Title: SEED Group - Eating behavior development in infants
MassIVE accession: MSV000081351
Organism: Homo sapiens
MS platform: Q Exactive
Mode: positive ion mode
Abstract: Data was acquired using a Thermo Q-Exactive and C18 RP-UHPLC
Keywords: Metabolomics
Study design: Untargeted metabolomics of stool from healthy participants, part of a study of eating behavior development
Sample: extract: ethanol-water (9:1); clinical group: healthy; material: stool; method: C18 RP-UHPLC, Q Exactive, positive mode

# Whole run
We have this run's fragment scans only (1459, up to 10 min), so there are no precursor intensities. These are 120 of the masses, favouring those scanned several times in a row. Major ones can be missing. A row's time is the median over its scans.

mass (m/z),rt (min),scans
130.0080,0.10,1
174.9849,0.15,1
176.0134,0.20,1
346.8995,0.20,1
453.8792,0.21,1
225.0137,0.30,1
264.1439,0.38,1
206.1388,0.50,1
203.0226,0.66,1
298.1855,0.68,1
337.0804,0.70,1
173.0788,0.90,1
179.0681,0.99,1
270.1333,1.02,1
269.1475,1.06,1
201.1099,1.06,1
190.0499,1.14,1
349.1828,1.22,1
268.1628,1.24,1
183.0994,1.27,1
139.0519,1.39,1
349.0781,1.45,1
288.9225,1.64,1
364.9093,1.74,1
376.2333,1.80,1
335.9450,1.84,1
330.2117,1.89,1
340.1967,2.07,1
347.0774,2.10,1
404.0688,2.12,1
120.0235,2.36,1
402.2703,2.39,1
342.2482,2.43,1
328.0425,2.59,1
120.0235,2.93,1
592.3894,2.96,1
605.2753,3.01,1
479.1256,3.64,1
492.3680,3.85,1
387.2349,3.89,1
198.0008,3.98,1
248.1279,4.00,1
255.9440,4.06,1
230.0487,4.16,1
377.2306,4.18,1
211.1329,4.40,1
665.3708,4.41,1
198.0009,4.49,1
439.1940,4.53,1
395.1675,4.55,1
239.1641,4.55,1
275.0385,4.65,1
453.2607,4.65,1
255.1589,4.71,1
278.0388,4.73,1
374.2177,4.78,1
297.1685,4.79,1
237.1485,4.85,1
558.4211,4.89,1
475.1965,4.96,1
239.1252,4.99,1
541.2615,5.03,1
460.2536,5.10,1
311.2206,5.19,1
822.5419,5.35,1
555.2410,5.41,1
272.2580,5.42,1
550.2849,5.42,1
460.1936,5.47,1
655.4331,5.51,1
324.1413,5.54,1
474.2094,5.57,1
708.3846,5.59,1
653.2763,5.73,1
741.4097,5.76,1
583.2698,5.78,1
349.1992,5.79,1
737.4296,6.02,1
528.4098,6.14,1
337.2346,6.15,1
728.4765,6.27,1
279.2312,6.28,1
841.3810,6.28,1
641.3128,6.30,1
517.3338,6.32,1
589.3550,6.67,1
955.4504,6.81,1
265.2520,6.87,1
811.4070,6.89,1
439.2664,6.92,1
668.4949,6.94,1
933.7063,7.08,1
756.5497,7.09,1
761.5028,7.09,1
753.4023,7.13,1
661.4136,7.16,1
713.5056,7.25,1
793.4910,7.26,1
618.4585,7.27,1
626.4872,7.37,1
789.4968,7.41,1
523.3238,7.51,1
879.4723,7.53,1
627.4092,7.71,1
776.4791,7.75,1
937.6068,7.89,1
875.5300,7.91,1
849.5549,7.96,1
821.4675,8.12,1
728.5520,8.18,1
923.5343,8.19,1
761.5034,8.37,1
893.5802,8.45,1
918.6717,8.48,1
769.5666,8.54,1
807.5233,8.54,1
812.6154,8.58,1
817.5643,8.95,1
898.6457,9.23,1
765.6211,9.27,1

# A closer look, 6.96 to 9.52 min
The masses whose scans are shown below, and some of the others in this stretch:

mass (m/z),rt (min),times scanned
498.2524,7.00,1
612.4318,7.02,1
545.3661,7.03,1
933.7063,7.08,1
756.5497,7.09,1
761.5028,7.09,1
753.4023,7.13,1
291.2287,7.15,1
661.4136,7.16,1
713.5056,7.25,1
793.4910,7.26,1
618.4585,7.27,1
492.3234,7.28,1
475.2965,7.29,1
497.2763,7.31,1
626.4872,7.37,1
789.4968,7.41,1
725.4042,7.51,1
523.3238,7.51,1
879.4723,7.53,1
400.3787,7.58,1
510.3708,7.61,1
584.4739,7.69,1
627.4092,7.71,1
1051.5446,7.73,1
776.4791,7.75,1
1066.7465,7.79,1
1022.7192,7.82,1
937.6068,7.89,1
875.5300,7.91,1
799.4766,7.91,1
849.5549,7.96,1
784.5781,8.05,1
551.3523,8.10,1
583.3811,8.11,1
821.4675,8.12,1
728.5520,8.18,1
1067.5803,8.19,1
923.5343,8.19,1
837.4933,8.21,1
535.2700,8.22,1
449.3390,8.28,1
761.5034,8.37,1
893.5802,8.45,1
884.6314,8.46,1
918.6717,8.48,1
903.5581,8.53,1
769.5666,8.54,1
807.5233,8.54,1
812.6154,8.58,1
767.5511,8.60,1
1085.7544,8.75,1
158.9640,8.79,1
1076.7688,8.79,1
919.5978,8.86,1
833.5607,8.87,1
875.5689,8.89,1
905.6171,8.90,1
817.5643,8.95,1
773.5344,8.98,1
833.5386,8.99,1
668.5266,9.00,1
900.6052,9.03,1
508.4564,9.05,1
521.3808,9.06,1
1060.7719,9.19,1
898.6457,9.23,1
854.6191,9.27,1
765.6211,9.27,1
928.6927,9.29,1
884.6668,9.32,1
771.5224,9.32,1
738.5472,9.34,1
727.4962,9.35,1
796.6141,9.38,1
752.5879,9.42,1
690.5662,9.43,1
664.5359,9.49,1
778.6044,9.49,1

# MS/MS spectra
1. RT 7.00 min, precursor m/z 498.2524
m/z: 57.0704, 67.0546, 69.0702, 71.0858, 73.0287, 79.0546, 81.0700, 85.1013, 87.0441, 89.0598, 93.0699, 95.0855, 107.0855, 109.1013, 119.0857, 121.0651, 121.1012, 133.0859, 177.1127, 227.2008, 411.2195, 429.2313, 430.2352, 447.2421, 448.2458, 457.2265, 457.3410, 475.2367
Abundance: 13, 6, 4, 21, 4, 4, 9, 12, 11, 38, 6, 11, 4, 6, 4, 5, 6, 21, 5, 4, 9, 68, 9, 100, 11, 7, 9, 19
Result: Ranked ion formulas (unconfirmed): C25H40NO7S+, score 0.64. Under C25H40NO7S+: assigned ions: 457.2265 C23H37O7S+, 429.2313 C22H37O6S+, 411.2195 C22H35O5S+, 121.1012 C9H13+, 121.0651 C8H9O+, 119.0857 C9H11+, 109.1013 C8H13+, 107.0855 C8H11+, 95.0855 C7H11+, 93.0699 C7H9+, 87.0441 C4H7O2+, 85.1013 C6H13+, 81.0700 C6H9+, 79.0546 C6H7+, 73.0287 C3H5O2+, 71.0858 C5H11+, 69.0702 C5H9+, 67.0546 C5H7+, 57.0704 C4H9+. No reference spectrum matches.

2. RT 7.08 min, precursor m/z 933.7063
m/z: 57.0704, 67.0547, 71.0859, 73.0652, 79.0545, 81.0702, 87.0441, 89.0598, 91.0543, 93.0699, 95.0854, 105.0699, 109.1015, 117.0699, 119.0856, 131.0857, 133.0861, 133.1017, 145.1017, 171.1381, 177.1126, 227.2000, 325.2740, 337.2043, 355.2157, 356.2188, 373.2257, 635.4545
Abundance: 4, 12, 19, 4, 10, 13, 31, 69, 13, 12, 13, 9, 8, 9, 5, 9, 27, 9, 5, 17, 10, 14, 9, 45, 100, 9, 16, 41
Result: Fragments with one fitting formula: 171.1381 C10H19O2+, 131.0857 C10H11+, 117.0699 C9H9+, 109.1015 C8H13+, 105.0699 C8H9+, 95.0854 C7H11+, 93.0699 C7H9+, 91.0543 C7H7+, 89.0598 C4H9O2+, 87.0441 C4H7O2+, 81.0702 C6H9+, 79.0545 C6H7+, 71.0859 C5H11+, 67.0547 C5H7+. Formula: undetermined. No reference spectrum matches.

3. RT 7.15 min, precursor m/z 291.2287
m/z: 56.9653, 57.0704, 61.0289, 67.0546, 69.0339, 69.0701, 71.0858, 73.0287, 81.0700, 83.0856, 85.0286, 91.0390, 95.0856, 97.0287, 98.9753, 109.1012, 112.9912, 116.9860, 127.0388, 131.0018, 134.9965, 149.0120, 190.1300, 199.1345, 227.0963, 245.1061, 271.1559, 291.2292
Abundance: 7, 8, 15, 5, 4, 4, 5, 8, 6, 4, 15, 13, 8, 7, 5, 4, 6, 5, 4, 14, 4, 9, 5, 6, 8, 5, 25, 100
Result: Composition C17H32NaO2+; not identified further. Another ion of the same compound would help confirm this.

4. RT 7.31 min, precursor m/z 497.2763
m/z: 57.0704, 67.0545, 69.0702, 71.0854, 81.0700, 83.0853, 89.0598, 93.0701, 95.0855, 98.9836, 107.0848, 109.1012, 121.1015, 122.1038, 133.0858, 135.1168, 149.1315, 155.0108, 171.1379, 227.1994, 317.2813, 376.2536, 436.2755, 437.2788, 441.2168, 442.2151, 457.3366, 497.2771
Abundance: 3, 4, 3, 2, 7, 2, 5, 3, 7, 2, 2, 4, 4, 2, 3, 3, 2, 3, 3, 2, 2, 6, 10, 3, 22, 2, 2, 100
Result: Fragments with one fitting formula: 135.1168 C10H15+, 121.1015 C9H13+, 109.1012 C8H13+, 107.0848 C8H11+, 95.0855 C7H11+, 93.0701 C7H9+, 89.0598 C4H9O2+, 83.0853 C6H11+, 81.0700 C6H9+, 71.0854 C5H11+, 69.0702 C5H9+, 67.0545 C5H7+, 57.0704 C4H9+. Formula: undetermined. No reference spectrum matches.

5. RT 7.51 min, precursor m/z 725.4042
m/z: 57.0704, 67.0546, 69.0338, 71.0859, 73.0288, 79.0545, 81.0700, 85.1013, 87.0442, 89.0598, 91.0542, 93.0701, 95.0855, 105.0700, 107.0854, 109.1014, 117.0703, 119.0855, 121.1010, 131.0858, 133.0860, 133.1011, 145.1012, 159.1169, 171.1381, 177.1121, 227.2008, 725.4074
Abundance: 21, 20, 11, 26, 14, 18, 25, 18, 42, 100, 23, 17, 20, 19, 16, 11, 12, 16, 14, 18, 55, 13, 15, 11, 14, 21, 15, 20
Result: Fragments with one fitting formula: 171.1381 C10H19O2+, 159.1169 C12H15+, 145.1012 C11H13+, 131.0858 C10H11+, 121.1010 C9H13+, 119.0855 C9H11+, 117.0703 C9H9+, 109.1014 C8H13+, 107.0854 C8H11+, 105.0700 C8H9+, 95.0855 C7H11+, 93.0701 C7H9+, 91.0542 C7H7+, 89.0598 C4H9O2+, 87.0442 C4H7O2+, 85.1013 C6H13+, 81.0700 C6H9+, 79.0545 C6H7+, 73.0288 C3H5O2+, 71.0859 C5H11+, 69.0338 C4H5O+, 67.0546 C5H7+, 57.0704 C4H9+. Formula: undetermined. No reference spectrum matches.

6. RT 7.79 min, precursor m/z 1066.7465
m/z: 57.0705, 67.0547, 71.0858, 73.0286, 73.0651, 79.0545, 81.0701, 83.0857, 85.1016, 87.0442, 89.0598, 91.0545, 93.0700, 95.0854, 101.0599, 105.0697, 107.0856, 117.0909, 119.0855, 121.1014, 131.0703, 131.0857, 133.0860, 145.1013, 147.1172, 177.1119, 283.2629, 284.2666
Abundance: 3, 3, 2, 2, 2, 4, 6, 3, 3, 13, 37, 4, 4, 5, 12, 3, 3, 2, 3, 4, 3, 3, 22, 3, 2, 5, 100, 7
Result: Ion C52H108NO20+, likely [M+NH4]+ of C52H104O20; structure open. (p = 0.81).
Structure candidates for C52H104O20 [M+NH4]+, most likely first:
CCCCCCCCCCCCCCCC(=O)OCCOCCOCCOCCOCCOCCOCCOCCOCCOCCOCCOCCOCCOCCOCCOCCOCCOCCO (in silico) (20%)
none of these (80%)
Fragment ions:
81.0701 C6H9+
87.0442 C4H7O2+
89.0598 C4H9O2+
91.0545 C7H7+
95.0854 C7H11+
101.0599 C5H9O2+
177.1119 C8H17O4+
283.2629 C18H35O2+

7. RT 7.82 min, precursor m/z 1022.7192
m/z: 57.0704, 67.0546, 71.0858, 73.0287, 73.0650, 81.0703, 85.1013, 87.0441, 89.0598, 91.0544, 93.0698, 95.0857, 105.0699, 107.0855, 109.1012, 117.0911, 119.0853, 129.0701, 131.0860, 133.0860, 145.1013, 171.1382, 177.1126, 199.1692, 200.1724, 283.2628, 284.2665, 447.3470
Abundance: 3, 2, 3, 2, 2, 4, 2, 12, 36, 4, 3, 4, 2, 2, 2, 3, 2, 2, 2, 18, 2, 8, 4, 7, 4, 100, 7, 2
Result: Ion C50H104NO19+, likely [M+NH4]+ of C50H100O19; structure open. (p = 0.88).
Structure candidates for C50H100O19 [M+NH4]+, most likely first:
CCCCCCCCCCCCCCCC(=O)OCCOCCOCCOCCOCCOCCOCCOCCOCCOCCOCCOCCOCCOCCOCCOCCOCCO (in silico) (18%)
none of these (82%)
Fragment ions:
81.0703 C6H9+
87.0441 C4H7O2+
89.0598 C4H9O2+
171.1382 C10H19O2+
177.1126 C8H17O4+
199.1692 C12H23O2+
283.2628 C18H35O2+

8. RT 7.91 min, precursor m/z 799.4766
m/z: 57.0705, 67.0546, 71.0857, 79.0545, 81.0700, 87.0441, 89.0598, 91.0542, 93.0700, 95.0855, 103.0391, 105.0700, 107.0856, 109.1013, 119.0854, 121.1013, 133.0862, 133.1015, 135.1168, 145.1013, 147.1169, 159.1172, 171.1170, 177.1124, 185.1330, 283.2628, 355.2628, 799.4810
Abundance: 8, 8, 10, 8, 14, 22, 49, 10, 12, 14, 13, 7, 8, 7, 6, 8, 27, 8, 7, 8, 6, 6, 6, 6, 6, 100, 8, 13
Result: Fragments with one fitting formula: 171.1170 C13H15+, 159.1172 C12H15+, 147.1169 C11H15+, 145.1013 C11H13+, 135.1168 C10H15+, 121.1013 C9H13+, 119.0854 C9H11+, 109.1013 C8H13+, 107.0856 C8H11+, 105.0700 C8H9+, 103.0391 C4H7O3+, 95.0855 C7H11+, 93.0700 C7H9+, 91.0542 C7H7+, 89.0598 C4H9O2+, 87.0441 C4H7O2+, 81.0700 C6H9+, 79.0545 C6H7+, 71.0857 C5H11+, 67.0546 C5H7+, 57.0705 C4H9+. Formula: undetermined. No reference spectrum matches.

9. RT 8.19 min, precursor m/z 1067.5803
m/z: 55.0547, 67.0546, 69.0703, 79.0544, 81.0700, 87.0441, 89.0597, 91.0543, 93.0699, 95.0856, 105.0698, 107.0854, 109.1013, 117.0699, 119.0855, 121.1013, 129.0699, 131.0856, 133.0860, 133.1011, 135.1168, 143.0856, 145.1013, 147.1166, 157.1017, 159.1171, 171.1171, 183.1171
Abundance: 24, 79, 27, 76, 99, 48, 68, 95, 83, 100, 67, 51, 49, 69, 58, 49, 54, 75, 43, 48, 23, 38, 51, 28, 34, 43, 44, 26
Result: Fragments with one fitting formula: 171.1171 C13H15+, 159.1171 C12H15+, 157.1017 C12H13+, 147.1166 C11H15+, 145.1013 C11H13+, 143.0856 C11H11+, 135.1168 C10H15+, 131.0856 C10H11+, 129.0699 C10H9+, 121.1013 C9H13+, 119.0855 C9H11+, 117.0699 C9H9+, 109.1013 C8H13+, 107.0854 C8H11+, 105.0698 C8H9+, 95.0856 C7H11+, 93.0699 C7H9+, 91.0543 C7H7+, 89.0597 C4H9O2+, 87.0441 C4H7O2+, 81.0700 C6H9+, 79.0544 C6H7+, 69.0703 C5H9+, 67.0546 C5H7+, 55.0547 C4H7+. Formula: undetermined. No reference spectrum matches.

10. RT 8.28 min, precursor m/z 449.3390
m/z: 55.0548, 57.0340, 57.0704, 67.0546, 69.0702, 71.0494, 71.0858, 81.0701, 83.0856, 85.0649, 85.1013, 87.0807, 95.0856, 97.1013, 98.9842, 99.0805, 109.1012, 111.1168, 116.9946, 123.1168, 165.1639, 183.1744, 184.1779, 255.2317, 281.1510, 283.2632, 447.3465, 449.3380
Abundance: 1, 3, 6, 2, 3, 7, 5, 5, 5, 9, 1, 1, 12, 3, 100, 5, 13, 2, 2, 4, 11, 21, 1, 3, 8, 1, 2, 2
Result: Fragments with one fitting formula: 165.1639 C12H21+, 109.1012 C8H13+, 99.0805 C6H11O+, 95.0856 C7H11+, 85.0649 C5H9O+, 71.0858 C5H11+, 71.0494 C4H7O+, 57.0704 C4H9+. Ranked ion formulas (unconfirmed): C24H50O5P+, score 0.14. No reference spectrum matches.

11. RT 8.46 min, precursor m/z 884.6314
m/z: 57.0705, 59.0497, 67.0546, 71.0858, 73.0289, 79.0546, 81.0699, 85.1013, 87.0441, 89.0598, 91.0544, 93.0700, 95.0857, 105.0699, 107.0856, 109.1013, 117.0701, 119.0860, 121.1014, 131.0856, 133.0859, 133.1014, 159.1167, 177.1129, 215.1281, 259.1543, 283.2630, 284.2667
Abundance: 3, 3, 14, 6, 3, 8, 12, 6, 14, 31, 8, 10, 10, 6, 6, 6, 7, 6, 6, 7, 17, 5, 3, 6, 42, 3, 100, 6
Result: Fragments with one fitting formula: 131.0856 C10H11+, 121.1014 C9H13+, 119.0860 C9H11+, 117.0701 C9H9+, 109.1013 C8H13+, 107.0856 C8H11+, 105.0699 C8H9+, 95.0857 C7H11+, 93.0700 C7H9+, 91.0544 C7H7+, 89.0598 C4H9O2+, 87.0441 C4H7O2+, 85.1013 C6H13+, 81.0699 C6H9+, 79.0546 C6H7+, 71.0858 C5H11+, 67.0546 C5H7+. Formula: undetermined. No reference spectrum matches.

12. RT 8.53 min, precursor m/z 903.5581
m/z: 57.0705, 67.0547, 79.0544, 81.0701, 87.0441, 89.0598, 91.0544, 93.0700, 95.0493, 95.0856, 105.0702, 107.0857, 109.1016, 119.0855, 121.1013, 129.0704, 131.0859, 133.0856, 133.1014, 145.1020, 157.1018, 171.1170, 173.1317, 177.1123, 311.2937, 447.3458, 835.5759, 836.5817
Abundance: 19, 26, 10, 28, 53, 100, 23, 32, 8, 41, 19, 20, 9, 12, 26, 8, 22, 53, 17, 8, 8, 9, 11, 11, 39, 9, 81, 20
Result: Fragments with one fitting formula: 173.1317 C13H17+, 171.1170 C13H15+, 157.1018 C12H13+, 145.1020 C11H13+, 131.0859 C10H11+, 129.0704 C10H9+, 121.1013 C9H13+, 119.0855 C9H11+, 109.1016 C8H13+, 107.0857 C8H11+, 105.0702 C8H9+, 95.0856 C7H11+, 95.0493 C6H7O+, 93.0700 C7H9+, 91.0544 C7H7+, 89.0598 C4H9O2+, 87.0441 C4H7O2+, 81.0701 C6H9+, 79.0544 C6H7+, 67.0547 C5H7+, 57.0705 C4H9+. Formula: undetermined. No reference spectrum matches.

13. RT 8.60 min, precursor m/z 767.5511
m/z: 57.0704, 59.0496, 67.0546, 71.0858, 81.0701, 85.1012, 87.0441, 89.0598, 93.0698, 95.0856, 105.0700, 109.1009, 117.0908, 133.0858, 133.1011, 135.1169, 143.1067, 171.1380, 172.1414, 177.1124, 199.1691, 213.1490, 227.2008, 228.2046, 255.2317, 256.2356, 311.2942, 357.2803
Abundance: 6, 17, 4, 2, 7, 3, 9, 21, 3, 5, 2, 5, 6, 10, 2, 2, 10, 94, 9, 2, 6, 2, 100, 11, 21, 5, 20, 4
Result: Fragments with one fitting formula: 143.1067 C8H15O2+, 109.1009 C8H13+, 95.0856 C7H11+, 89.0598 C4H9O2+, 87.0441 C4H7O2+, 81.0701 C6H9+, 59.0496 C3H7O+, 57.0704 C4H9+. Formula: undetermined. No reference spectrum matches.

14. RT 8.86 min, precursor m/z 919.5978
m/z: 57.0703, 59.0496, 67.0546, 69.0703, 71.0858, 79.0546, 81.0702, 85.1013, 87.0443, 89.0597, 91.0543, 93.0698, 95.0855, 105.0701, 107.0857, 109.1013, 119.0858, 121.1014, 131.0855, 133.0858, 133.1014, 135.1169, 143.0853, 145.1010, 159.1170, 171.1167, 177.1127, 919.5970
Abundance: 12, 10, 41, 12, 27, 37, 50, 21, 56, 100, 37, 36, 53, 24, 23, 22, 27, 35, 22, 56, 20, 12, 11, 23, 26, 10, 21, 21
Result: Fragments with one fitting formula: 171.1167 C13H15+, 159.1170 C12H15+, 145.1010 C11H13+, 143.0853 C11H11+, 135.1169 C10H15+, 131.0855 C10H11+, 121.1014 C9H13+, 119.0858 C9H11+, 109.1013 C8H13+, 107.0857 C8H11+, 105.0701 C8H9+, 95.0855 C7H11+, 93.0698 C7H9+, 91.0543 C7H7+, 89.0597 C4H9O2+, 87.0443 C4H7O2+, 85.1013 C6H13+, 81.0702 C6H9+, 79.0546 C6H7+, 71.0858 C5H11+, 69.0703 C5H9+, 67.0546 C5H7+, 59.0496 C3H7O+, 57.0703 C4H9+. Formula: undetermined. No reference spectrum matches.

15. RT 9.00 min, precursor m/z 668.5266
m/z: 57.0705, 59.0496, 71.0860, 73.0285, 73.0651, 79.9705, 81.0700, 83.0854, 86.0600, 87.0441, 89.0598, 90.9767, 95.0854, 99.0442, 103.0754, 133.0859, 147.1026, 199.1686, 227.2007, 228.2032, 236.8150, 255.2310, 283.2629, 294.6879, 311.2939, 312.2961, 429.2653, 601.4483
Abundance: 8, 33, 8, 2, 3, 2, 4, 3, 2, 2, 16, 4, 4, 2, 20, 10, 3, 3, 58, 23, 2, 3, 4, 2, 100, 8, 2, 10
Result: [M+NH4]+ of C35H70O10; a weak lead is CCCCCCCCCCCCCCCCCC(=O)OCCOCCOCCOCCOCCOCCOCCOCCOC or something close to it. (p = 0.67).
Fragment ions:
57.0705 C4H9+
59.0496 C3H7O+
71.0860 C5H11+
81.0700 C6H9+
95.0854 C7H11+
103.0754 C5H11O2+
227.2007 C14H27O2+
311.2939 C20H39O2+

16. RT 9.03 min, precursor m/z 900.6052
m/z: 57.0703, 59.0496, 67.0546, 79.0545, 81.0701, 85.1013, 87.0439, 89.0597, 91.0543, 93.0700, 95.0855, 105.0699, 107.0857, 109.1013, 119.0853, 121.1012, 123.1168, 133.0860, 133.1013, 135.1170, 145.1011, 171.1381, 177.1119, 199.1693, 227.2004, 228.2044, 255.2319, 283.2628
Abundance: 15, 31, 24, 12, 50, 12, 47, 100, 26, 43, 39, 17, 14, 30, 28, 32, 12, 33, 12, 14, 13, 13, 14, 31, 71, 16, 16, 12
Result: A weak lead: Hex2Cer 34:1;O3, C46H87NO14, [M+Na]+. Another ion of the same compound would help confirm this. (p = 0.67).
Fragment ions:
57.0703 C4H9+
59.0496 C3H7O+
67.0546 C5H7+
79.0545 C6H7+
81.0701 C6H9+
85.1013 C6H13+
87.0439 C4H7O2+
89.0597 C4H9O2+
91.0543 C7H7+
93.0700 C7H9+
95.0855 C7H11+
105.0699 C8H9+
107.0857 C8H11+
109.1013 C8H13+
119.0853 C9H11+
121.1012 C9H13+
123.1168 C9H15+
135.1170 C10H15+
145.1011 C11H13+
171.1381 C10H19O2+
177.1119 C8H17O4+
199.1693 C12H23O2+
227.2004 C14H27O2+
255.2319 C16H31O2+
283.2628 C18H35O2+

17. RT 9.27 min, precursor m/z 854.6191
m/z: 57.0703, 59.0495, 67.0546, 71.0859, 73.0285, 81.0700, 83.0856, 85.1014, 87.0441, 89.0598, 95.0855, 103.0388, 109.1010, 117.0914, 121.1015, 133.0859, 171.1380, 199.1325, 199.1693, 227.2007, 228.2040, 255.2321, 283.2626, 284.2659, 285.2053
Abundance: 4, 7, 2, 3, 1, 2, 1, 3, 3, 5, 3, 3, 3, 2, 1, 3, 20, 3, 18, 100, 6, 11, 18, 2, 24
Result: Ion formula probably C44H88NO14+. (p = 0.68).
Fragment ions:
57.0703 C4H9+
59.0495 C3H7O+
89.0598 C4H9O2+
171.1380 C10H19O2+
199.1693 C12H23O2+
227.2007 C14H27O2+
255.2321 C16H31O2+
283.2626 C18H35O2+
285.2053 C16H29O4+

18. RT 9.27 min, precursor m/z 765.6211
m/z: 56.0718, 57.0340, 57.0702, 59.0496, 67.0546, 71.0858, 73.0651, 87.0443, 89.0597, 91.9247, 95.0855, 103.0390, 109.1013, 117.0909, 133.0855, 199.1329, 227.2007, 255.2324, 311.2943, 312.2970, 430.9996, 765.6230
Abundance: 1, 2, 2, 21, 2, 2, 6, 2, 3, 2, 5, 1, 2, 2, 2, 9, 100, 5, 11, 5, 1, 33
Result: Ion formula probably C44H86NaO8+. Another ion of the same compound would help confirm this. (p = 0.64).
Fragment ions:
59.0496 C3H7O+
73.0651 C4H9O+
95.0855 C7H11+
199.1329 C11H19O3+
227.2007 C14H27O2+
255.2324 C16H31O2+
311.2943 C20H39O2+
765.6230 C44H86NaO8+ (precursor)

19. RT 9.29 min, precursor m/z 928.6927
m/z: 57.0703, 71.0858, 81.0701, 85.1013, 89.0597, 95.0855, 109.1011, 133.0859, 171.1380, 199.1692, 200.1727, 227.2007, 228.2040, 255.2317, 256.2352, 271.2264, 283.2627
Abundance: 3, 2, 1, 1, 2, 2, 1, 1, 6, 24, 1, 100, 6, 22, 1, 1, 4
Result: [M+NH4]+ of C48H94O15; a weak lead is CCCCCCCCCCCC(=O)OCCOCCOCCOCCOCCOCCOCCOCCOCCOCCOCCOCCOC(=O)CCCCCCCCCCC or something close to it. (p = 0.54). Likely class: Glycerolipids.
Fragment ions:
171.1380 C10H19O2+
199.1692 C12H23O2+
227.2007 C14H27O2+
255.2317 C16H31O2+
283.2627 C18H35O2+

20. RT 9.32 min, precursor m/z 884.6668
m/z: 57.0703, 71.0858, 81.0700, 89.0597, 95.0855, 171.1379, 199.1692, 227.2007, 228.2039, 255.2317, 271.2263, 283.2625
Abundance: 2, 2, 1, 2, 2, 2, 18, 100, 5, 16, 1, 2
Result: Ion C46H94NO14+, likely [M+NH4]+ of C46H90O14; structure open. (p = 0.95).
Fragment ions:
199.1692 C12H23O2+
227.2007 C14H27O2+
255.2317 C16H31O2+

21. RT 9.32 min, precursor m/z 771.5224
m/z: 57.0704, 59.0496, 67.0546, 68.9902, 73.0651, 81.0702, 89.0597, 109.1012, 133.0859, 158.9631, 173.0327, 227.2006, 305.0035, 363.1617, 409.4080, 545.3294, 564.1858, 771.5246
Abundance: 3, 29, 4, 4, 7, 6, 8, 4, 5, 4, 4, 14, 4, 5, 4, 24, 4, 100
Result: Fragments with one fitting formula: 109.1012 C8H13+, 89.0597 C4H9O2+, 81.0702 C6H9+, 73.0651 C4H9O+, 67.0546 C5H7+, 59.0496 C3H7O+, 57.0704 C4H9+. Formula: undetermined. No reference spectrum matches.

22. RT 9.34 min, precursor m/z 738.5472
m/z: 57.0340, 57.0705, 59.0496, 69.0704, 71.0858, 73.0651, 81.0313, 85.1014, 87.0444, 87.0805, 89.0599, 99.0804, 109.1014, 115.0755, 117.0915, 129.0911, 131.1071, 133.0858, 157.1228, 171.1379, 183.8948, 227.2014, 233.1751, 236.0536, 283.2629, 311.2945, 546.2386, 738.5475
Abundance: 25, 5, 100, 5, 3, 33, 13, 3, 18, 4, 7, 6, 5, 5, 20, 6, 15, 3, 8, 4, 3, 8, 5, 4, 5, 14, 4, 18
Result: Fragments with one fitting formula: 157.1228 C9H17O2+, 131.1071 C7H15O2+, 129.0911 C7H13O2+, 117.0915 C6H13O2+, 115.0755 C6H11O2+, 89.0599 C4H9O2+, 87.0444 C4H7O2+, 73.0651 C4H9O+, 69.0704 C5H9+, 59.0496 C3H7O+, 57.0340 C3H5O+. Ranked ion formulas (unconfirmed): C42H76NO9+, score 0.16; C40H77NNaO9+, score 0.14. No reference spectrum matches.

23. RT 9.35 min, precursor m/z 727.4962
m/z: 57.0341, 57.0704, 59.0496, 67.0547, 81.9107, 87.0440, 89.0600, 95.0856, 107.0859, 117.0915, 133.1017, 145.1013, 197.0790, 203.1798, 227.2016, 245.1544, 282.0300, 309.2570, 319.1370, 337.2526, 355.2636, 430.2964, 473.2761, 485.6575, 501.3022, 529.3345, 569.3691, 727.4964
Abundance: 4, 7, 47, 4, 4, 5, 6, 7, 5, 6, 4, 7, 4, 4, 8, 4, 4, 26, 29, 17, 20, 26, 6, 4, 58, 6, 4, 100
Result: Fragments with one fitting formula: 145.1013 C11H13+, 117.0915 C6H13O2+, 107.0859 C8H11+, 95.0856 C7H11+, 89.0600 C4H9O2+, 87.0440 C4H7O2+, 67.0547 C5H7+, 59.0496 C3H7O+, 57.0704 C4H9+, 57.0341 C3H5O+. Formula: undetermined. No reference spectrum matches.

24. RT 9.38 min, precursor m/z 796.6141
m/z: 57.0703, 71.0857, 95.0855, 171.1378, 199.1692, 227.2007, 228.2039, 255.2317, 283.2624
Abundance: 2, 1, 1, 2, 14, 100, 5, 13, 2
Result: [M+NH4]+ of C42H82O12; a weak lead is CCCCCCCCCCCC(=O)OCCOCCOCCOCCOCCOCCOCCOCCOCCOC(=O)CCCCCCCCCCC or something close to it. (p = 0.59).
Fragment ions:
199.1692 C12H23O2+
227.2007 C14H27O2+
255.2317 C16H31O2+

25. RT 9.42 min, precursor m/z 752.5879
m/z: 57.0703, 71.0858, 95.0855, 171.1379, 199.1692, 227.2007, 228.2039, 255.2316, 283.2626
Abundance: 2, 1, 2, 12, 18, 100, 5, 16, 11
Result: [M+NH4]+ of C40H78O11; a weak lead is CCCCCCCCCCCC(=O)OCCOCCOCCOCCOCCOCCOCCOCCOC(=O)CCCCCCCCCCC or something close to it. (p = 0.52).
Fragment ions:
171.1379 C10H19O2+
199.1692 C12H23O2+
227.2007 C14H27O2+
255.2316 C16H31O2+
283.2626 C18H35O2+

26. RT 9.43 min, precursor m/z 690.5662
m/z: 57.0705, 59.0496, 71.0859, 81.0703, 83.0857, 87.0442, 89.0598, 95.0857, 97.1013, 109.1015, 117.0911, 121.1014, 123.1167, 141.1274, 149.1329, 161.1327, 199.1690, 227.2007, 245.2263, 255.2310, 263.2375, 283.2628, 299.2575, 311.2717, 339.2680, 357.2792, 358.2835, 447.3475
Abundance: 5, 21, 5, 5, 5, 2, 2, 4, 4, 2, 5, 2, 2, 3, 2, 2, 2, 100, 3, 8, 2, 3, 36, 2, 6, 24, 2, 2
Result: Likely CCCCCCCCC=CCCCCCCCC(=O)OC1CCC2(C)C(C1)CC(O)C1C2CC(O)C2(C)C(C(C)CCC(=O)O)CCC12 or a close isomer (C42H72O6, [M+NH4]+). A better scan would help confirm this. (p = 0.88).
Structure candidates for C42H72O6 [M+NH4]+, most likely first:
CCCCCCCCC=CCCCCCCCC(=O)OC1CCC2(C)C(C1)CC(O)C1C2CC(O)C2(C)C(C(C)CCC(=O)O)CCC12 (22%)
none of these (78%)
Fragment ions:
57.0705 C4H9+
59.0496 C3H7O+
71.0859 C5H11+
81.0703 C6H9+
83.0857 C6H11+
97.1013 C7H13+
117.0911 C6H13O2+
227.2007 C14H27O2+
255.2310 C16H31O2+
299.2575 C18H35O3+
339.2680 C24H35O+
357.2792 C24H37O2+

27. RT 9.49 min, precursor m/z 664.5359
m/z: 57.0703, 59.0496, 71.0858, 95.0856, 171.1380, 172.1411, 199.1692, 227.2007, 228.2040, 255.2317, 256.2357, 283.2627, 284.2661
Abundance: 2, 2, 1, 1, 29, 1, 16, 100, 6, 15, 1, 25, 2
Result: [M+NH4]+ of C36H70O9; a weak lead is CCCCCCCCCCCCCCCC(=O)OCCOCCOCCOCCOCCOCCOC(=O)CCCCCCC or something close to it. (p = 0.52).
Structure candidates for C36H70O9 [M+NH4]+, most likely first:
CCCCCCCCCCCCCCCC(=O)OCCOCCOCCOCCOCCOCCOC(=O)CCCCCCC (29%)
CCCCCCCCCCCC(=O)OCCOCCOCCOCCOCCOCCOC(=O)CCCCCCCCCCC (28%)
CCCCCCCCCCCCCC(=O)OCCOCCOCCOCCOCCOCCOC(=O)CCCCCCCCC (in silico) (4%)
none of these (39%)
Fragment ions:
171.1380 C10H19O2+
199.1692 C12H23O2+
227.2007 C14H27O2+
255.2317 C16H31O2+
283.2627 C18H35O2+

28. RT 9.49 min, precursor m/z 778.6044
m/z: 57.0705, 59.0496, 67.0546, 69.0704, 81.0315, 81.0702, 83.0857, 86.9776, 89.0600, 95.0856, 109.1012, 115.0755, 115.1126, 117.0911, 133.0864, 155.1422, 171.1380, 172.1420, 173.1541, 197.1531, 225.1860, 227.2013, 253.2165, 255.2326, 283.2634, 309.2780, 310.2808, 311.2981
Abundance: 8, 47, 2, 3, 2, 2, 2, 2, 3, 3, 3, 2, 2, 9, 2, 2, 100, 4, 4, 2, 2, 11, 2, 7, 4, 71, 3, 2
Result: Fragments with one fitting formula: 117.0911 C6H13O2+, 59.0496 C3H7O+, 57.0705 C4H9+. Formula: undetermined. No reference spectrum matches.

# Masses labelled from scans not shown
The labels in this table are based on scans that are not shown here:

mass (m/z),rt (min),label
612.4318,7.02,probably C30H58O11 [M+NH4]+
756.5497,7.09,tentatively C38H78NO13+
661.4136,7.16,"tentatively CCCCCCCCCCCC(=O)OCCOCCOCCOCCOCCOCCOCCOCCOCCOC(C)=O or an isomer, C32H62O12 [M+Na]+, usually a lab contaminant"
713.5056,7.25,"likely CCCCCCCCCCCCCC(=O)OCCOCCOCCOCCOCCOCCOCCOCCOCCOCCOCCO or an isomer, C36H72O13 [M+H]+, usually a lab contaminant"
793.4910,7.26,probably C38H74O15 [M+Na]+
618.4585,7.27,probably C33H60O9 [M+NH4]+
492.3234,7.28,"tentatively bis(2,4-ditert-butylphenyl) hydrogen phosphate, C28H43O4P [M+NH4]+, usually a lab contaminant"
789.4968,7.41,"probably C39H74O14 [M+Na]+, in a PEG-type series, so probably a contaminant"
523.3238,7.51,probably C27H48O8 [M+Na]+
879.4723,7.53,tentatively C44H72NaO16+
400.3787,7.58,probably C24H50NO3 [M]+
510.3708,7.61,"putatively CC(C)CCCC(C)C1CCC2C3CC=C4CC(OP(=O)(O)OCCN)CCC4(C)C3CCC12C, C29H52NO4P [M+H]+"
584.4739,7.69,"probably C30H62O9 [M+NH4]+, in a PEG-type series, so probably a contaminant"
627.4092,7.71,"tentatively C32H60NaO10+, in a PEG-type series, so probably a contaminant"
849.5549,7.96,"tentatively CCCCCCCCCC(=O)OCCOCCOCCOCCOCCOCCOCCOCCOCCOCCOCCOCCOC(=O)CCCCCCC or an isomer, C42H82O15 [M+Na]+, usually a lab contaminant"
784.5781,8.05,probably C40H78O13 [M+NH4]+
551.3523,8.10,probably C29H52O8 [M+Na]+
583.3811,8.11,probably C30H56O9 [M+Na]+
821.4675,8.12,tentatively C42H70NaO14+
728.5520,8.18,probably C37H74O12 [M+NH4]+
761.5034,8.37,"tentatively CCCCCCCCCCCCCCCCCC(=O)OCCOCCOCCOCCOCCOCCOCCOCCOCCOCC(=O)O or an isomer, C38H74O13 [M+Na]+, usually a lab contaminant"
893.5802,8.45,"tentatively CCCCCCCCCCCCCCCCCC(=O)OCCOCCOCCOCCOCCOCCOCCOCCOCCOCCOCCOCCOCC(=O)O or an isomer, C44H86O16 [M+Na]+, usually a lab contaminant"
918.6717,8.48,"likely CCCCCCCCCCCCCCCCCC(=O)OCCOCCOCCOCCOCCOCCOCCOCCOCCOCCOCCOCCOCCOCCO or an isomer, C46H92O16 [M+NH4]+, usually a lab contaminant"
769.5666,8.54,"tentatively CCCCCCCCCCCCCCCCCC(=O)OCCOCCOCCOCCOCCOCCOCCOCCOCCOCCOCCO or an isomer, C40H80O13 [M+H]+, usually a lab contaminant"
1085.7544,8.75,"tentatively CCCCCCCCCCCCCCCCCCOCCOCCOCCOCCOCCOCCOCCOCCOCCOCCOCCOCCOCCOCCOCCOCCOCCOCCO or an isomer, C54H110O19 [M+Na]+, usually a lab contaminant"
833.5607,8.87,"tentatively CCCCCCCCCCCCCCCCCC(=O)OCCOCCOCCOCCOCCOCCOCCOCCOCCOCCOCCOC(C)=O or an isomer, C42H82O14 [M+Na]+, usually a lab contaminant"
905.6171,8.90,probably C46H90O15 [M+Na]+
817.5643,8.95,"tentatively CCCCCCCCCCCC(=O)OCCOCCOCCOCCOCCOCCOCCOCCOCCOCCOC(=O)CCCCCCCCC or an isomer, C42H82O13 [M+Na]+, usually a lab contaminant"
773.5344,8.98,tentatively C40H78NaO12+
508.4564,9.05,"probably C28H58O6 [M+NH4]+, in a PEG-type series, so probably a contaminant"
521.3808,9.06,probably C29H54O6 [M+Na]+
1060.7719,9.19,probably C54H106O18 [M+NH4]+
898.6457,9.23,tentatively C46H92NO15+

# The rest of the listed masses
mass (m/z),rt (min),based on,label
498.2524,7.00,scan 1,unknown
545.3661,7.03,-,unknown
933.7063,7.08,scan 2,unknown
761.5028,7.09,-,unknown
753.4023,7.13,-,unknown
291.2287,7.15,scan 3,probably C17H32NaO2+
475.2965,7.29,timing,"probably [M+H]+ of the molecule that gives 492.3234 (C28H43O4P), usually a lab contaminant"
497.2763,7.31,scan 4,unknown
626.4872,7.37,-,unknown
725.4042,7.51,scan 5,unknown
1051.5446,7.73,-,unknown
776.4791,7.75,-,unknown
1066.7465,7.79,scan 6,probably C52H104O20 [M+NH4]+
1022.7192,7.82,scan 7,probably C50H100O19 [M+NH4]+
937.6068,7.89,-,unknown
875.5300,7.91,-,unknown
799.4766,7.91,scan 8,unknown
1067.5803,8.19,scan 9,unknown
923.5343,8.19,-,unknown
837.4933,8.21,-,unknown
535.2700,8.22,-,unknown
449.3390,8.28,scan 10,unknown
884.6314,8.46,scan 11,unknown
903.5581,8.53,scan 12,unknown
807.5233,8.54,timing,"probably [M+K]+ of the molecule that gives 769.5666 (C40H80O13), usually a lab contaminant"
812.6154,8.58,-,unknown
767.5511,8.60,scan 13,unknown
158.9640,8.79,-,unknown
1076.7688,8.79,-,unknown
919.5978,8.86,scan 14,unknown
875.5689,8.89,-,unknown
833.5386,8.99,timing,"probably [M+K]+ of the molecule that gives 817.5643 (C42H82O13), usually a lab contaminant"
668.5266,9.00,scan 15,"tentatively CCCCCCCCCCCCCCCCCC(=O)OCCOCCOCCOCCOCCOCCOCCOCCOC or an isomer, C35H70O10 [M+NH4]+, usually a lab contaminant"
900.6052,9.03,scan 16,"tentatively Hex2Cer 34:1;O3, C46H87NO14 [M+Na]+"
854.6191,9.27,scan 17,tentatively C44H88NO14+
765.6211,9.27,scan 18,tentatively C44H86NaO8+
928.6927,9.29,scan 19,"tentatively CCCCCCCCCCCC(=O)OCCOCCOCCOCCOCCOCCOCCOCCOCCOCCOCCOCCOC(=O)CCCCCCCCCCC or an isomer, C48H94O15 [M+NH4]+, usually a lab contaminant"
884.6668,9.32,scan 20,probably C46H90O14 [M+NH4]+
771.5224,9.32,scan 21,unknown
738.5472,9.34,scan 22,unknown
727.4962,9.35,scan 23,unknown
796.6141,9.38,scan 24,"tentatively CCCCCCCCCCCC(=O)OCCOCCOCCOCCOCCOCCOCCOCCOCCOC(=O)CCCCCCCCCCC or an isomer, C42H82O12 [M+NH4]+, usually a lab contaminant"
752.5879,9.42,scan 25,"tentatively CCCCCCCCCCCC(=O)OCCOCCOCCOCCOCCOCCOCCOCCOC(=O)CCCCCCCCCCC or an isomer, C40H78O11 [M+NH4]+, usually a lab contaminant"
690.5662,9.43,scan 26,"likely CCCCCCCCC=CCCCCCCCC(=O)OC1CCC2(C)C(C1)CC(O)C1C2CC(O)C2(C)C(C(C)CCC(=O)O)CCC12 or an isomer, C42H72O6 [M+NH4]+"
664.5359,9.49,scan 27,"tentatively CCCCCCCCCCCCCCCC(=O)OCCOCCOCCOCCOCCOCCOC(=O)CCCCCCC or an isomer, C36H70O9 [M+NH4]+, usually a lab contaminant"
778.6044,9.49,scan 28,unknown

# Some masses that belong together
- At 7.28 min, 2 masses probably come from one molecule, tentatively bis(2,4-ditert-butylphenyl) hydrogen phosphate (C28H43O4P), usually a lab contaminant: 492.3234 [M+NH4]+ and 475.2965 [M+H]+.
- At 8.54 min, 2 masses probably come from one molecule, tentatively CCCCCCCCCCCCCCCCCC(=O)OCCOCCOCCOCCOCCOCCOCCOCCOCCOCCOCCO or an isomer (C40H80O13), usually a lab contaminant: 769.5666 [M+H]+ and 807.5233 [M+K]+.
- At 8.95 min, 2 masses probably come from one molecule, tentatively CCCCCCCCCCCC(=O)OCCOCCOCCOCCOCCOCCOCCOCCOCCOCCOC(=O)CCCCCCCCC or an isomer (C42H82O13), usually a lab contaminant: 817.5643 [M+Na]+ and 833.5386 [M+K]+.